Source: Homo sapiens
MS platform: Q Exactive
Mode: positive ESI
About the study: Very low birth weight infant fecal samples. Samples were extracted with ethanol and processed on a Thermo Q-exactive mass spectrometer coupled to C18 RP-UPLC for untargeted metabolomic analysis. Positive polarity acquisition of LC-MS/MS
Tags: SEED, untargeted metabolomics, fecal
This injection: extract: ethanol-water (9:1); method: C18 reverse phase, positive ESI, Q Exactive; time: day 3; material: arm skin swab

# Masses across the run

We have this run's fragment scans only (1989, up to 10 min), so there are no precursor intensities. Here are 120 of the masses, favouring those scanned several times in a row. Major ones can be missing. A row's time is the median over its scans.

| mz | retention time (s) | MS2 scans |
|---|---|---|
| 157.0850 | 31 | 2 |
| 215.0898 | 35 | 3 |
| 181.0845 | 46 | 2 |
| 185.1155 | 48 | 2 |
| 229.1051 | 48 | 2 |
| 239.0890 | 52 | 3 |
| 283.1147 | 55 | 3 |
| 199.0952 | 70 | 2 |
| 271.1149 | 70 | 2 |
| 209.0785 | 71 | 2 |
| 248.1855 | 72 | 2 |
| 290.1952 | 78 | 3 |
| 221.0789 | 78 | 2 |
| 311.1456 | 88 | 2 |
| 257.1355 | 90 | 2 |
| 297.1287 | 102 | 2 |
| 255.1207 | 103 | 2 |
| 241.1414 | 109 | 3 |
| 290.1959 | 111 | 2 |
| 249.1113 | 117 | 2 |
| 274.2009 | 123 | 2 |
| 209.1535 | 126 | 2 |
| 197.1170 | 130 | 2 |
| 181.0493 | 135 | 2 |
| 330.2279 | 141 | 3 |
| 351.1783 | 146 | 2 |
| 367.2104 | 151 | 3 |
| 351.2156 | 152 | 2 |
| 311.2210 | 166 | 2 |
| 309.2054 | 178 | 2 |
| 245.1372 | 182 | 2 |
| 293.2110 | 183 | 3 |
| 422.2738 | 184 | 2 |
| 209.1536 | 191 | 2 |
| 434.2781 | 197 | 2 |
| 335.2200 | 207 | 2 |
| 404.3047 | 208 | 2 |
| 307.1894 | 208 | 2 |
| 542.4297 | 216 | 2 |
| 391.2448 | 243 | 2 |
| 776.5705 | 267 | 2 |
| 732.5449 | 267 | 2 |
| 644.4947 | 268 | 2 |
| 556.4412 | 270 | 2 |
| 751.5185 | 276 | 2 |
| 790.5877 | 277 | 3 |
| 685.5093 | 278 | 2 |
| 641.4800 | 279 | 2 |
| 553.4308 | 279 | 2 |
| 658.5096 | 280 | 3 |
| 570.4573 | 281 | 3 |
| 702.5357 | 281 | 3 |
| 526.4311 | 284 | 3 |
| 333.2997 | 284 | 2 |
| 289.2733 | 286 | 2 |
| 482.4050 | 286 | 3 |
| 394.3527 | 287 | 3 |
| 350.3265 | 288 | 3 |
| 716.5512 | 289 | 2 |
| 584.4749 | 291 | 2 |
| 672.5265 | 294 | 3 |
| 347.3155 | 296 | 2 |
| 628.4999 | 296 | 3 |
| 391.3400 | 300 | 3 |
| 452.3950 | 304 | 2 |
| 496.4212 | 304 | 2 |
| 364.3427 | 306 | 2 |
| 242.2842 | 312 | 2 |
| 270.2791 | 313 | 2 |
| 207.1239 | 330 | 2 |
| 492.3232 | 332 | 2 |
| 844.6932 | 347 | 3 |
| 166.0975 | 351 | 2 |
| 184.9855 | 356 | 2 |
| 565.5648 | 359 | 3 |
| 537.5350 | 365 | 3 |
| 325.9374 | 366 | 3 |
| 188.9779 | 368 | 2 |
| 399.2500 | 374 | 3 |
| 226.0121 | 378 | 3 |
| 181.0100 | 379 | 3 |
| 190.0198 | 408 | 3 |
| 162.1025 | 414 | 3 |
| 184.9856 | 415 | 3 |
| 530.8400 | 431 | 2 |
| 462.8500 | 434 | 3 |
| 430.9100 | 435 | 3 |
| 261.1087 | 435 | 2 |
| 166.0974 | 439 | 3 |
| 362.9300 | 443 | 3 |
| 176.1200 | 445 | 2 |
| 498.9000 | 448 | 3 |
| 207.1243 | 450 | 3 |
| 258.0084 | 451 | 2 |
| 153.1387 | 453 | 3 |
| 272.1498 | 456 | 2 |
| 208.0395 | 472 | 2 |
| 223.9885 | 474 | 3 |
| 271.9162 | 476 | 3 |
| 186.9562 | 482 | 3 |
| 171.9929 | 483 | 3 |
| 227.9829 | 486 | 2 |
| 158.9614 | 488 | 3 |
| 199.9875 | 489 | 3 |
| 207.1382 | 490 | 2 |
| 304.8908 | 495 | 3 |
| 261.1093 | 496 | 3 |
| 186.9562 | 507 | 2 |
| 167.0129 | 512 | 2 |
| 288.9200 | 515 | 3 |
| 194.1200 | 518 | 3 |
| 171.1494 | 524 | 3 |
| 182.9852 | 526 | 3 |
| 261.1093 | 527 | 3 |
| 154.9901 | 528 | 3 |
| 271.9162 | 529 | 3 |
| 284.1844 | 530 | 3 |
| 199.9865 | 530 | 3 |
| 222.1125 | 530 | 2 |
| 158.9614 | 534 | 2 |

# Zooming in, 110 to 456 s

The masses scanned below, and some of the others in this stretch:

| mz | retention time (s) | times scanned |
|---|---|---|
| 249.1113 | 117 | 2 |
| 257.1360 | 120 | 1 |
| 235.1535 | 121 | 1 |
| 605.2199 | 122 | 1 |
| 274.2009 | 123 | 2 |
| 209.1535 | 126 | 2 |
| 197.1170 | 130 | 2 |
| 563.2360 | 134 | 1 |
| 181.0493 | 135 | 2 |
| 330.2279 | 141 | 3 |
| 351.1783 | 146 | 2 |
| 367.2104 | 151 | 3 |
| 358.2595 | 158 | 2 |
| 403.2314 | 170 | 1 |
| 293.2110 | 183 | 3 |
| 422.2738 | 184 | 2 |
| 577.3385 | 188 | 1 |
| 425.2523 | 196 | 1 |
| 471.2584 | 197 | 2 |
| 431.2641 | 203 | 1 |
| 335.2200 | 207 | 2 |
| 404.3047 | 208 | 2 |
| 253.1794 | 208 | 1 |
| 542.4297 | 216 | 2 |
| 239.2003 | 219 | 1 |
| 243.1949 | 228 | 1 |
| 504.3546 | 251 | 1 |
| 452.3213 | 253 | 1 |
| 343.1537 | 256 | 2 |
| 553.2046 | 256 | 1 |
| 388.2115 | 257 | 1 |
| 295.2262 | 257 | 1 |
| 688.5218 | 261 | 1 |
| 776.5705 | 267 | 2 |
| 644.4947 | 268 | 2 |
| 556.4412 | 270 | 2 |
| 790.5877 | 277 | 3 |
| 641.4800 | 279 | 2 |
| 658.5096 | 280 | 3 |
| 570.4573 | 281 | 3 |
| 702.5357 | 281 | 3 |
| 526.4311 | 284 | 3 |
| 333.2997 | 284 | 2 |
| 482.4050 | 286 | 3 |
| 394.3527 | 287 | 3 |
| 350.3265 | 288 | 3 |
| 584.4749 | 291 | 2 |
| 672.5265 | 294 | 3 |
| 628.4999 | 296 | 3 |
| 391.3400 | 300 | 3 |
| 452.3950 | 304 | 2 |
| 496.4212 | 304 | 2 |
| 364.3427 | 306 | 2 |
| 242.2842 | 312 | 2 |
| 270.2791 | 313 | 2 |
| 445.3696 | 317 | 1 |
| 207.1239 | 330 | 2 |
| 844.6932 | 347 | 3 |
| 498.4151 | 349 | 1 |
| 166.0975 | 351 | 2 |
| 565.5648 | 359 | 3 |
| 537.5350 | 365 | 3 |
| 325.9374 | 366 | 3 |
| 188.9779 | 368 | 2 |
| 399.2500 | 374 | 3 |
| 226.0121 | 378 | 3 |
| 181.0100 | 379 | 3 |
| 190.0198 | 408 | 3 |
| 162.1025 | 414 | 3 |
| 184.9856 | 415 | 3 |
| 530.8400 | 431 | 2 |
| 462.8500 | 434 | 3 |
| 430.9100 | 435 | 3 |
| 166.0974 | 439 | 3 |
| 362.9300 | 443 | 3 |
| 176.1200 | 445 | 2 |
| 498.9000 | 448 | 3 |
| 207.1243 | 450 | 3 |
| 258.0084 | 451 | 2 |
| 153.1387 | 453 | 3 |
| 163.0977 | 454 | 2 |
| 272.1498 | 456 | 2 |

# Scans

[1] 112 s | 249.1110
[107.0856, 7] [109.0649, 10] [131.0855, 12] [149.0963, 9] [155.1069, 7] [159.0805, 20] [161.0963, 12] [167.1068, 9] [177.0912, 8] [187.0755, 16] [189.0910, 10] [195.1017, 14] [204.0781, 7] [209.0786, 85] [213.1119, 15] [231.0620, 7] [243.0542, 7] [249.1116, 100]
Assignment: Likely formula C14H16O4 ([M+H]+, ion C14H17O4+). (p = 0.71)

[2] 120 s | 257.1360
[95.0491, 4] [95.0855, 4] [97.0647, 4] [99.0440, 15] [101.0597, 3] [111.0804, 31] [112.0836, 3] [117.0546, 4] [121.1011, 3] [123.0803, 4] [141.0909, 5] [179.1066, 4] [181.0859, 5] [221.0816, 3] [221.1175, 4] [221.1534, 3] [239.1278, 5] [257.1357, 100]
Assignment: Likely formula C11H22O5 ([M+Na]+, ion C11H22NaO5+). Another ion of the same compound would help confirm this. (p = 0.91)

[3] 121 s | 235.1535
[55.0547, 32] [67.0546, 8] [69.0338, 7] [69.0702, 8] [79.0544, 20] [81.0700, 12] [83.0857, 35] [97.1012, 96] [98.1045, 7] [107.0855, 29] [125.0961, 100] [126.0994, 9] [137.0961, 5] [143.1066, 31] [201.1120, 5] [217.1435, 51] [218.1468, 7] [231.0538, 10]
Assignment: Elutes with scan 2, and together they fit one molecule, C11H22O5, as [M+Na]+ there and [M+H]+ here. A weak lead: MG 8:0;O, C11H22O5, [M+H]+. (p = 0.76)

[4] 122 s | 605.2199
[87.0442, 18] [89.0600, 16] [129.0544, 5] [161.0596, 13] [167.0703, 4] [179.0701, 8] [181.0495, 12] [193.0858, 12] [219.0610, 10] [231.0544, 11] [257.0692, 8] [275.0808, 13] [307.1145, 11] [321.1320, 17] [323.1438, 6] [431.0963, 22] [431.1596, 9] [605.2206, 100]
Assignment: Likely formula C28H38O13 ([M+Na]+, ion C28H38NaO13+). (p = 0.93).
Structure candidates for C28H38O13 [M+Na]+, most likely first:
Lyoniresinol 9'-glucoside, COc1cc(C2c3c(cc(OC)c(O)c3OC)CC(CO)C2COC2OC(CO)C(O)C(O)C2O)cc(OC)c1O 25%
COc1cc(C2c3c(cc(OC)c(O)c3OC)CC(CO)C2C2(OC)OC(CO)C(O)C(O)C2O)cc(OC)c1O 9%
Lyoniresinol 9-glucoside, COc1cc(C2c3c(cc(OC)c(O)c3OC)CC(COC3OC(CO)C(O)C(O)C3O)C2CO)cc(OC)c1O 4%
none of these 62%

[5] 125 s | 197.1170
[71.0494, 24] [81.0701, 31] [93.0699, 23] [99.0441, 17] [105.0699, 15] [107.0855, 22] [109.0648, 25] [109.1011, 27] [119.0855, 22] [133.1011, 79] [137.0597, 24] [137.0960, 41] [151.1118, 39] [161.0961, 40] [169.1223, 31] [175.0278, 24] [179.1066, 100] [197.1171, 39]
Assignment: [M+H]+ of C11H16O3. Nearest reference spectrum Loliolide, CC1(C)CC(O)CC2(C)OC(=O)C=C12; the fit is partial, so an isomer is as likely.

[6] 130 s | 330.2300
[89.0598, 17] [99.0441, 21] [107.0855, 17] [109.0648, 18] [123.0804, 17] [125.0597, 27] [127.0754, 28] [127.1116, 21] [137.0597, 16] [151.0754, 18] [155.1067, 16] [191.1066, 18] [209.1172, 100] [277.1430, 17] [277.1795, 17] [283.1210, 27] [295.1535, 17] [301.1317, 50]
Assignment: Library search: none. No confident formula. Low-mass fragments fit 127.0754 C7H11O2+, 125.0597 C7H9O2+, 123.0804 C8H11O+, 109.0648 C7H9O+, 99.0441 C5H7O2+.

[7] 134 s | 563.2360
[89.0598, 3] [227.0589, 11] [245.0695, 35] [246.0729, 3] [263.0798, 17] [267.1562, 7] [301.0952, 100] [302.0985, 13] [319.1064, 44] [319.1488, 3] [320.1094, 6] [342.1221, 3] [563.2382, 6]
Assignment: Best formula C32H32F2N2O5 as [M+H]+; not identified further.

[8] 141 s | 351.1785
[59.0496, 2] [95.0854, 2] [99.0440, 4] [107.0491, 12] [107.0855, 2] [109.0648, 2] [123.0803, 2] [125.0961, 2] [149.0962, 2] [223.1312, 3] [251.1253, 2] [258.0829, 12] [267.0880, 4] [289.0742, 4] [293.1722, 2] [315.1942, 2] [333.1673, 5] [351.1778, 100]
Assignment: Likely formula C17H28O6 ([M+Na]+, ion C17H28NaO6+). (p = 0.81)

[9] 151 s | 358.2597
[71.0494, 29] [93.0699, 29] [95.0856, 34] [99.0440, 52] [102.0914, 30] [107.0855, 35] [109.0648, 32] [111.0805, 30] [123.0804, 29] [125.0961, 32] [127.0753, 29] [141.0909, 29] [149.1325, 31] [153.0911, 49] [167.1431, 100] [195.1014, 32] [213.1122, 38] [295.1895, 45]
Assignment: Ion formula probably C19H36NO5+. (p = 0.81)

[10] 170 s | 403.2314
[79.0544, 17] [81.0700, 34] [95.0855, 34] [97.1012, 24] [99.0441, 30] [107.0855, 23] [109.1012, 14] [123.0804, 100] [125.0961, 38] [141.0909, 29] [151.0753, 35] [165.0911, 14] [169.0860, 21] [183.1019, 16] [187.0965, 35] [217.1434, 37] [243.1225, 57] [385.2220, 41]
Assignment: C20H35O8+ fits the precursor's mass; [M+H]+ of C20H34O8. Structure not assigned.

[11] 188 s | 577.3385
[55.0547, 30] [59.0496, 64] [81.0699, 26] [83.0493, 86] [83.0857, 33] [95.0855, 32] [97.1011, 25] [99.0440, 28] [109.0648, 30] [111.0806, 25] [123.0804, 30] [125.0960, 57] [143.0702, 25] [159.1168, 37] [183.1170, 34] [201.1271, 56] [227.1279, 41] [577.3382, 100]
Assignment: The ion is C32H49O9+. (p = 0.98)

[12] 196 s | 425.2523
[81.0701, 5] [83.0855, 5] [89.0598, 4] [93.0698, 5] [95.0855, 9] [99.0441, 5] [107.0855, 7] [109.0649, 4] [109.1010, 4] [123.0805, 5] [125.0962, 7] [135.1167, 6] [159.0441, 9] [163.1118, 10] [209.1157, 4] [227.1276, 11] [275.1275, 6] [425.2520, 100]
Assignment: Likely formula C23H36O7 ([M+H]+, ion C23H37O7+). (p = 0.73)

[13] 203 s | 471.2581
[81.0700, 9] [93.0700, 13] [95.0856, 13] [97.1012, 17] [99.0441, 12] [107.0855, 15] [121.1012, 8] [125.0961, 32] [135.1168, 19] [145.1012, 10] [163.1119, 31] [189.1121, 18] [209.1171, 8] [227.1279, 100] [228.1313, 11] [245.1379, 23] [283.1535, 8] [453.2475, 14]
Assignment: Ion formula probably C24H39O9+. (p = 0.89)

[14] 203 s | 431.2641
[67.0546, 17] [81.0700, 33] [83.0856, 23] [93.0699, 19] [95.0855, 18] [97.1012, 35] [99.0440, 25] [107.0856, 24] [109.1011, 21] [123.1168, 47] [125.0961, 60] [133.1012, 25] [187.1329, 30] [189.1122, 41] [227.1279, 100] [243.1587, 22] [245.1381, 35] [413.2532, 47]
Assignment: Ion formula probably C22H39O8+. (p = 0.59)

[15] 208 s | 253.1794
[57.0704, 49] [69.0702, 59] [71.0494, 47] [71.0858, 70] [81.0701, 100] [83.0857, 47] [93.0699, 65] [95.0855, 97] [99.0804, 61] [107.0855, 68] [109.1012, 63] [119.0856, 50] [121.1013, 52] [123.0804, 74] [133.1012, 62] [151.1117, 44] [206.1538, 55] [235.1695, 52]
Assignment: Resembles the [M+H]+ spectrum of FA 18:3;O (m/z 295.2268); the precursor differs by -C3H6. (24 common, 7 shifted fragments) Formula C15H24O3, [M+H]+. Reads as C3H6 fewer (shorter chain). The scaffold is a hypothesis.

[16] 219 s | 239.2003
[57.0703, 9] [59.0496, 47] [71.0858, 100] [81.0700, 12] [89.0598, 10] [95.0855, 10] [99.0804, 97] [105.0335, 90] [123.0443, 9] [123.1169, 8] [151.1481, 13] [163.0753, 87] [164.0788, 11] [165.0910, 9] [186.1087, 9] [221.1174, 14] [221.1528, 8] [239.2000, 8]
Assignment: Likely formula C15H26O2 ([M+H]+, ion C15H27O2+). (p = 0.92)

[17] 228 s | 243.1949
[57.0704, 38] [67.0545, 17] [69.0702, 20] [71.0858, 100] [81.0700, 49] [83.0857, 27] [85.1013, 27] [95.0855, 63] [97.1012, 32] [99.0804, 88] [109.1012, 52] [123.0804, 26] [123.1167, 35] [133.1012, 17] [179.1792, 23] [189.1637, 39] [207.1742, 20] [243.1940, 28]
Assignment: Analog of 16-hydroxypalmitic acid (O=C(O)CCCCCCCCCCCCCCCO); mass difference -30.0470, -C2H6. 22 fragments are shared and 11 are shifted. Likely C14H26O3, observed as [M+H]+. Treat the relationship as a lead only.

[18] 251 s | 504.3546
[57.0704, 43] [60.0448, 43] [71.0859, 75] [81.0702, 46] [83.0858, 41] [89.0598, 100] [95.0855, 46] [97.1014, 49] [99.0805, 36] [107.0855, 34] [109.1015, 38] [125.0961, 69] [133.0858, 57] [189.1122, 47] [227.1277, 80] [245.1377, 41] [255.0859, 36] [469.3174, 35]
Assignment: Ion formula probably C26H50NO8+. This scan alone may not settle the call. (p = 0.77)

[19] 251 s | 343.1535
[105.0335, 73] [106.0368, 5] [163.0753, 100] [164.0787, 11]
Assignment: [M+H]+ of C20H22O5; best candidate, uncertain: Di(propylene glycol) dibenzoate, CC(COCC(C)OC(=O)c1ccccc1)OC(=O)c1ccccc1. (p = 0.61).
Structure candidates for C20H22O5 [M+H]+, most likely first:
Di(propylene glycol) dibenzoate, CC(COCC(C)OC(=O)c1ccccc1)OC(=O)c1ccccc1 61%
2-(2-benzoyloxypropoxy)propyl benzoate, CC(COC(=O)c1ccccc1)OCC(C)OC(=O)c1ccccc1 11%
3-(3-benzoyloxypropoxy)propyl benzoate, O=C(OCCCOCCCOC(=O)c1ccccc1)c1ccccc1 10%
2-(1-benzoyloxypropan-2-yloxy)propyl benzoate, CC(COC(=O)c1ccccc1)OC(C)COC(=O)c1ccccc1 9%
none of these 9%

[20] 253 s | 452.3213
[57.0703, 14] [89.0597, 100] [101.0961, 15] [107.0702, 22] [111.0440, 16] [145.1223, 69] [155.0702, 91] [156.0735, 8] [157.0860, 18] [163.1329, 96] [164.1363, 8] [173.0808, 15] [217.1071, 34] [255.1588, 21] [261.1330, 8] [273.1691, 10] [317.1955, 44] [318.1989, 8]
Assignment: Likely Bis[2-(2-butoxyethoxy)ethyl] hexandioate, CCCCOCCOCCOC(=O)CCCCC(=O)OCCOCCOCCCC (C22H42O8, [M+NH4]+). (p = 0.71).
Structure candidates for C22H42O8 [M+NH4]+, most likely first:
Bis[2-(2-butoxyethoxy)ethyl] hexandioate, CCCCOCCOCCOC(=O)CCCCC(=O)OCCOCCOCCCC 71%
bis[2-(2-butoxyethoxy)ethyl] 2-propylpropanedioate, CCCCOCCOCCOC(=O)C(CCC)C(=O)OCCOCCOCCCC 3%
none of these 26%

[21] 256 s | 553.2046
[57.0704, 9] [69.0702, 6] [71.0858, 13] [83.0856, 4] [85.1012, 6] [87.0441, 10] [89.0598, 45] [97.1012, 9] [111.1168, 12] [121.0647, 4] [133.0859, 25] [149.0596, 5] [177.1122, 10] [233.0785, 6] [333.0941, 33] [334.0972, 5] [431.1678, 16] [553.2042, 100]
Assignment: Ion formula probably C28H34NaO10+. This scan alone may not settle the call. (p = 0.65)

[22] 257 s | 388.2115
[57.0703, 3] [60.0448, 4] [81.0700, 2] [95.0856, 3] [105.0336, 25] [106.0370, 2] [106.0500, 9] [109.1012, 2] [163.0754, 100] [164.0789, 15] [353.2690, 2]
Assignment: Ion formula probably C22H30NO5+. (p = 0.90)

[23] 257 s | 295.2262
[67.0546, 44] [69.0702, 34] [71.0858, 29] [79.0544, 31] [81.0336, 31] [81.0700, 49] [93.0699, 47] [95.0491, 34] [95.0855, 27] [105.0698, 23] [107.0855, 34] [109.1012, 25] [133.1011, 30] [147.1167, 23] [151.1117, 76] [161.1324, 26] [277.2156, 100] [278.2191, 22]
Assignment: A weak lead: FA 18:3;O, C18H30O3, [M+H]+. (p = 0.56)

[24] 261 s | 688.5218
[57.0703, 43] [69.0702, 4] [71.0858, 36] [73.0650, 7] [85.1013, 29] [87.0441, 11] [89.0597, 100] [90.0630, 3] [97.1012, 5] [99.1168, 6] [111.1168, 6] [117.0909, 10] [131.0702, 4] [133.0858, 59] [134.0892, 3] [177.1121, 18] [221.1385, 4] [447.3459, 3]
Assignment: [M+NH4]+ of C34H70O12; a weak lead is CCCCCCCCCCCCOCCOCCOCCOCCOCCOCCOCCOCCOCCOCCOCCO or something close to it. (p = 0.57)

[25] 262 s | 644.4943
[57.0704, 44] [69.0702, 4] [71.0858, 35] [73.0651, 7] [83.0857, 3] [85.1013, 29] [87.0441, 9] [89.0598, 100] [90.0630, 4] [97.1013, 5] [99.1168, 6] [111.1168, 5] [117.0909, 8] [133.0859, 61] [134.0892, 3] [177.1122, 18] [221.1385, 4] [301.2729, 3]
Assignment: [M+NH4]+ of C32H66O11; a weak lead is CCCCCCCCCCCCOCCOCCOCCOCCOCCOCCOCCOCCOCCOCCO or something close to it. (p = 0.54)

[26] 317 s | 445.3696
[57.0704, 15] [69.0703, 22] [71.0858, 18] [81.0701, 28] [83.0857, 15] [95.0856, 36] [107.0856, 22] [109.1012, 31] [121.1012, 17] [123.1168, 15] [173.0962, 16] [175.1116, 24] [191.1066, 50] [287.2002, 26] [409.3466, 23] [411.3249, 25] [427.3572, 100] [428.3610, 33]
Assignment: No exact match. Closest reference: Ergosterol peroxide, CC(C)C(C)C=CC(C)C1CCC2C1(C)CCC1C23C=CC2(CC(O)CCC12C)OO3 ([M+H]+ 429.3363), shifted by +16.0313 (+CH4). 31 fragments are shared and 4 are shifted. Formula C29H48O3, [M+H]+. The scaffold is a hypothesis.

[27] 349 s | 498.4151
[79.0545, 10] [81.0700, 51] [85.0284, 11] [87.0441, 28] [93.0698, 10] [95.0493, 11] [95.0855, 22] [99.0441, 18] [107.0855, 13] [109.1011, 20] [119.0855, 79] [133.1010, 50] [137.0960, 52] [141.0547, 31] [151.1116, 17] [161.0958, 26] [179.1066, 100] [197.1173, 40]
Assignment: Ion formula probably C29H56NO5+. (p = 0.56)

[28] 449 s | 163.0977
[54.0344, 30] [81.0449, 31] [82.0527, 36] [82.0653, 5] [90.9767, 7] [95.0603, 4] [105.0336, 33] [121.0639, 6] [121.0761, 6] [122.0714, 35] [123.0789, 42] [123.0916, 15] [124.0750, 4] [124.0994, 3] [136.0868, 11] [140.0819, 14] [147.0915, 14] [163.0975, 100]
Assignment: The ion is C8H11N4+. (p = 1.00)

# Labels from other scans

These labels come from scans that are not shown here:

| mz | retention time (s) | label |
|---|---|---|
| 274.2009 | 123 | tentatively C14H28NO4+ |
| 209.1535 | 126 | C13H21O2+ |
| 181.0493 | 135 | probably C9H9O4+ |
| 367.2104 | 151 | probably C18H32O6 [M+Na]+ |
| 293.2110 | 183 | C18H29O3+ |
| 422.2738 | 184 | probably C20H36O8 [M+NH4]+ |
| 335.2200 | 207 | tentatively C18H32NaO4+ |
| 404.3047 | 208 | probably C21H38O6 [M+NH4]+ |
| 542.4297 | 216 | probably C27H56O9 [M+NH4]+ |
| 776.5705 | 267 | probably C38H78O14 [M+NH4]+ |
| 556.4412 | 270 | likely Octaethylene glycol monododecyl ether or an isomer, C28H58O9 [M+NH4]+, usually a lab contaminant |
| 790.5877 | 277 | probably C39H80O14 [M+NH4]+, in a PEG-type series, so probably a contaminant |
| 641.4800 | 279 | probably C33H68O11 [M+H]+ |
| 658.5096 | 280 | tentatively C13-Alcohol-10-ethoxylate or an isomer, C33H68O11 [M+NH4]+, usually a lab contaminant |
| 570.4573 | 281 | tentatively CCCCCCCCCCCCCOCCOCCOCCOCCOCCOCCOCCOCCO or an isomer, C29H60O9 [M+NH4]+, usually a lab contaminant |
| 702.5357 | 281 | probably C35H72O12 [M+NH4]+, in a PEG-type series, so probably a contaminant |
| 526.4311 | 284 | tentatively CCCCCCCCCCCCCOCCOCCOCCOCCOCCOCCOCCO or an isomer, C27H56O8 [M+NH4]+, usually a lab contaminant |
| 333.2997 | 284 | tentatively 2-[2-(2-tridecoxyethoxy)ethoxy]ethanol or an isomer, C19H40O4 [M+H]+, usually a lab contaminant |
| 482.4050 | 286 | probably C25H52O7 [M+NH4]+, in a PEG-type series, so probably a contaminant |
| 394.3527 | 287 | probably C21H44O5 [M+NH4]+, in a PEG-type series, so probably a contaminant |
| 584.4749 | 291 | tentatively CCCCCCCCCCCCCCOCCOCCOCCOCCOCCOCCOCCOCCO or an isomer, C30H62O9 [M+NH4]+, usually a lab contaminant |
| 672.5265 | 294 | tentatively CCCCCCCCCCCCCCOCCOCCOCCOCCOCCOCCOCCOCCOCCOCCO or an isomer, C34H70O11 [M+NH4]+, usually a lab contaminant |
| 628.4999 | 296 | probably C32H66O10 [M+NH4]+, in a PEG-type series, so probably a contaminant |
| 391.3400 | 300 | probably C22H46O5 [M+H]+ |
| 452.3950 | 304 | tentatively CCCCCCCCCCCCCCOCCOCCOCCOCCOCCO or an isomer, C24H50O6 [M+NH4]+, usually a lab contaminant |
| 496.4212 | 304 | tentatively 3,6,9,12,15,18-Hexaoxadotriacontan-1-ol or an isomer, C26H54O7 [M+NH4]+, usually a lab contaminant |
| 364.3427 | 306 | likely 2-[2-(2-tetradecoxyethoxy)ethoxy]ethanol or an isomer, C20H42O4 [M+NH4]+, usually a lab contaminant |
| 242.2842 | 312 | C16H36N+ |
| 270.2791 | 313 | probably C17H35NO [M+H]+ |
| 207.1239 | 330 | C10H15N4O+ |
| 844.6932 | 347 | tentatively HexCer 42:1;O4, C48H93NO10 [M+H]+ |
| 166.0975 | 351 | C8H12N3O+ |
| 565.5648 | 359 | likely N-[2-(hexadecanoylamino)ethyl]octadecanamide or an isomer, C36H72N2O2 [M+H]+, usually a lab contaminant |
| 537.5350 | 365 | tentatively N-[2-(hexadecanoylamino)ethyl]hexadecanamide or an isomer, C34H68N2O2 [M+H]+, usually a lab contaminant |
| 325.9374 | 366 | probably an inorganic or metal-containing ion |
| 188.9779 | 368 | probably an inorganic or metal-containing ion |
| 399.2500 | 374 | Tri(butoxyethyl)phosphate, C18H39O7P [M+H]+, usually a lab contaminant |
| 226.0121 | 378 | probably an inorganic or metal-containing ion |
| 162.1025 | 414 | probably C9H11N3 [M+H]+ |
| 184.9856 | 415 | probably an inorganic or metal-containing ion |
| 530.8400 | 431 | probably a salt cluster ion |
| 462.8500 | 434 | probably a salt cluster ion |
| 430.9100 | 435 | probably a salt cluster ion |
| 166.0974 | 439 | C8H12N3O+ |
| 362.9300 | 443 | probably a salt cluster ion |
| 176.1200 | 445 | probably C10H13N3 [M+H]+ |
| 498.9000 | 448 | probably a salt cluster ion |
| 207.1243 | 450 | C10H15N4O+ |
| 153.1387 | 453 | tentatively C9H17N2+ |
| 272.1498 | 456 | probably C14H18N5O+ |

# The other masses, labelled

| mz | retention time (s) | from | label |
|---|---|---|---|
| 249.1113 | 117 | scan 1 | probably C14H16O4 [M+H]+ |
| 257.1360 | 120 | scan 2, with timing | probably [M+Na]+ of the molecule that gives 235.1535 (tentatively MG 8:0;O) |
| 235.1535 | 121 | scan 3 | tentatively MG 8:0;O, C11H22O5 [M+H]+ |
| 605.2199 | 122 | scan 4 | probably C28H38O13 [M+Na]+ |
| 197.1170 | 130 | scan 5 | tentatively Loliolide or an isomer, C11H16O3 [M+H]+ |
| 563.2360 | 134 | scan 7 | probably C32H32F2N2O5 [M+H]+ |
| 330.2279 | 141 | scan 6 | not assigned |
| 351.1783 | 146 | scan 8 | probably C17H28O6 [M+Na]+ |
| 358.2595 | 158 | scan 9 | tentatively C19H36NO5+ |
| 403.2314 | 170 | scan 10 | probably C20H34O8 [M+H]+ |
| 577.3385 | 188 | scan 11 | C32H49O9+ |
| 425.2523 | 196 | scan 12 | probably C23H36O7 [M+H]+ |
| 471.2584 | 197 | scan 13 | tentatively C24H39O9+ |
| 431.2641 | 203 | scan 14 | tentatively C22H39O8+ |
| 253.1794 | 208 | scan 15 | probably C15H24O3 [M+H]+ |
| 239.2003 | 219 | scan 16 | probably C15H26O2 [M+H]+ |
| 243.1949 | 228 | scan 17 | probably C14H26O3 [M+H]+ |
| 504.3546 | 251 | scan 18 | tentatively C26H50NO8+ |
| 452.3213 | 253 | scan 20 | likely Bis[2-(2-butoxyethoxy)ethyl] hexandioate, C22H42O8 [M+NH4]+, usually a lab contaminant |
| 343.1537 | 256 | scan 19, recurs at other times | tentatively Di(propylene glycol) dibenzoate, C20H22O5 [M+H]+, usually a lab contaminant (perhaps background, or a peak's tail) |
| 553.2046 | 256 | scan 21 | tentatively C28H34NaO10+ |
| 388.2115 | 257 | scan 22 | tentatively C22H30NO5+ |
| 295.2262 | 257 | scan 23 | tentatively FA 18:3;O, C18H30O3 [M+H]+ |
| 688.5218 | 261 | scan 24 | tentatively CCCCCCCCCCCCOCCOCCOCCOCCOCCOCCOCCOCCOCCOCCOCCO or an isomer, C34H70O12 [M+NH4]+, usually a lab contaminant |
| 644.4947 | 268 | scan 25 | tentatively CCCCCCCCCCCCOCCOCCOCCOCCOCCOCCOCCOCCOCCOCCO or an isomer, C32H66O11 [M+NH4]+, usually a lab contaminant |
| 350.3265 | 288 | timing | probably [M+NH4]+ of the molecule that gives 333.2997 (tentatively 2-[2-(2-tridecoxyethoxy)ethoxy]ethanol or an isomer), usually a lab contaminant |
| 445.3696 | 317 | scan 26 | probably C29H48O3 [M+H]+ |
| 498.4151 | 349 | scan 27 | tentatively C29H56NO5+ |
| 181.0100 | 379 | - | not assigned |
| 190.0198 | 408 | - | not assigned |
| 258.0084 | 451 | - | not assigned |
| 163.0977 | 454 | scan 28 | C8H11N4+ |

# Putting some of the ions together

- At 121 s, 2 masses probably come from one molecule, tentatively MG 8:0;O (C11H22O5): 235.1535 [M+H]+ and 257.1360 [M+Na]+.
- At 284 s, 2 masses probably come from one molecule, tentatively 2-[2-(2-tridecoxyethoxy)ethoxy]ethanol or an isomer (C19H40O4), usually a lab contaminant: 333.2997 [M+H]+ and 350.3265 [M+NH4]+.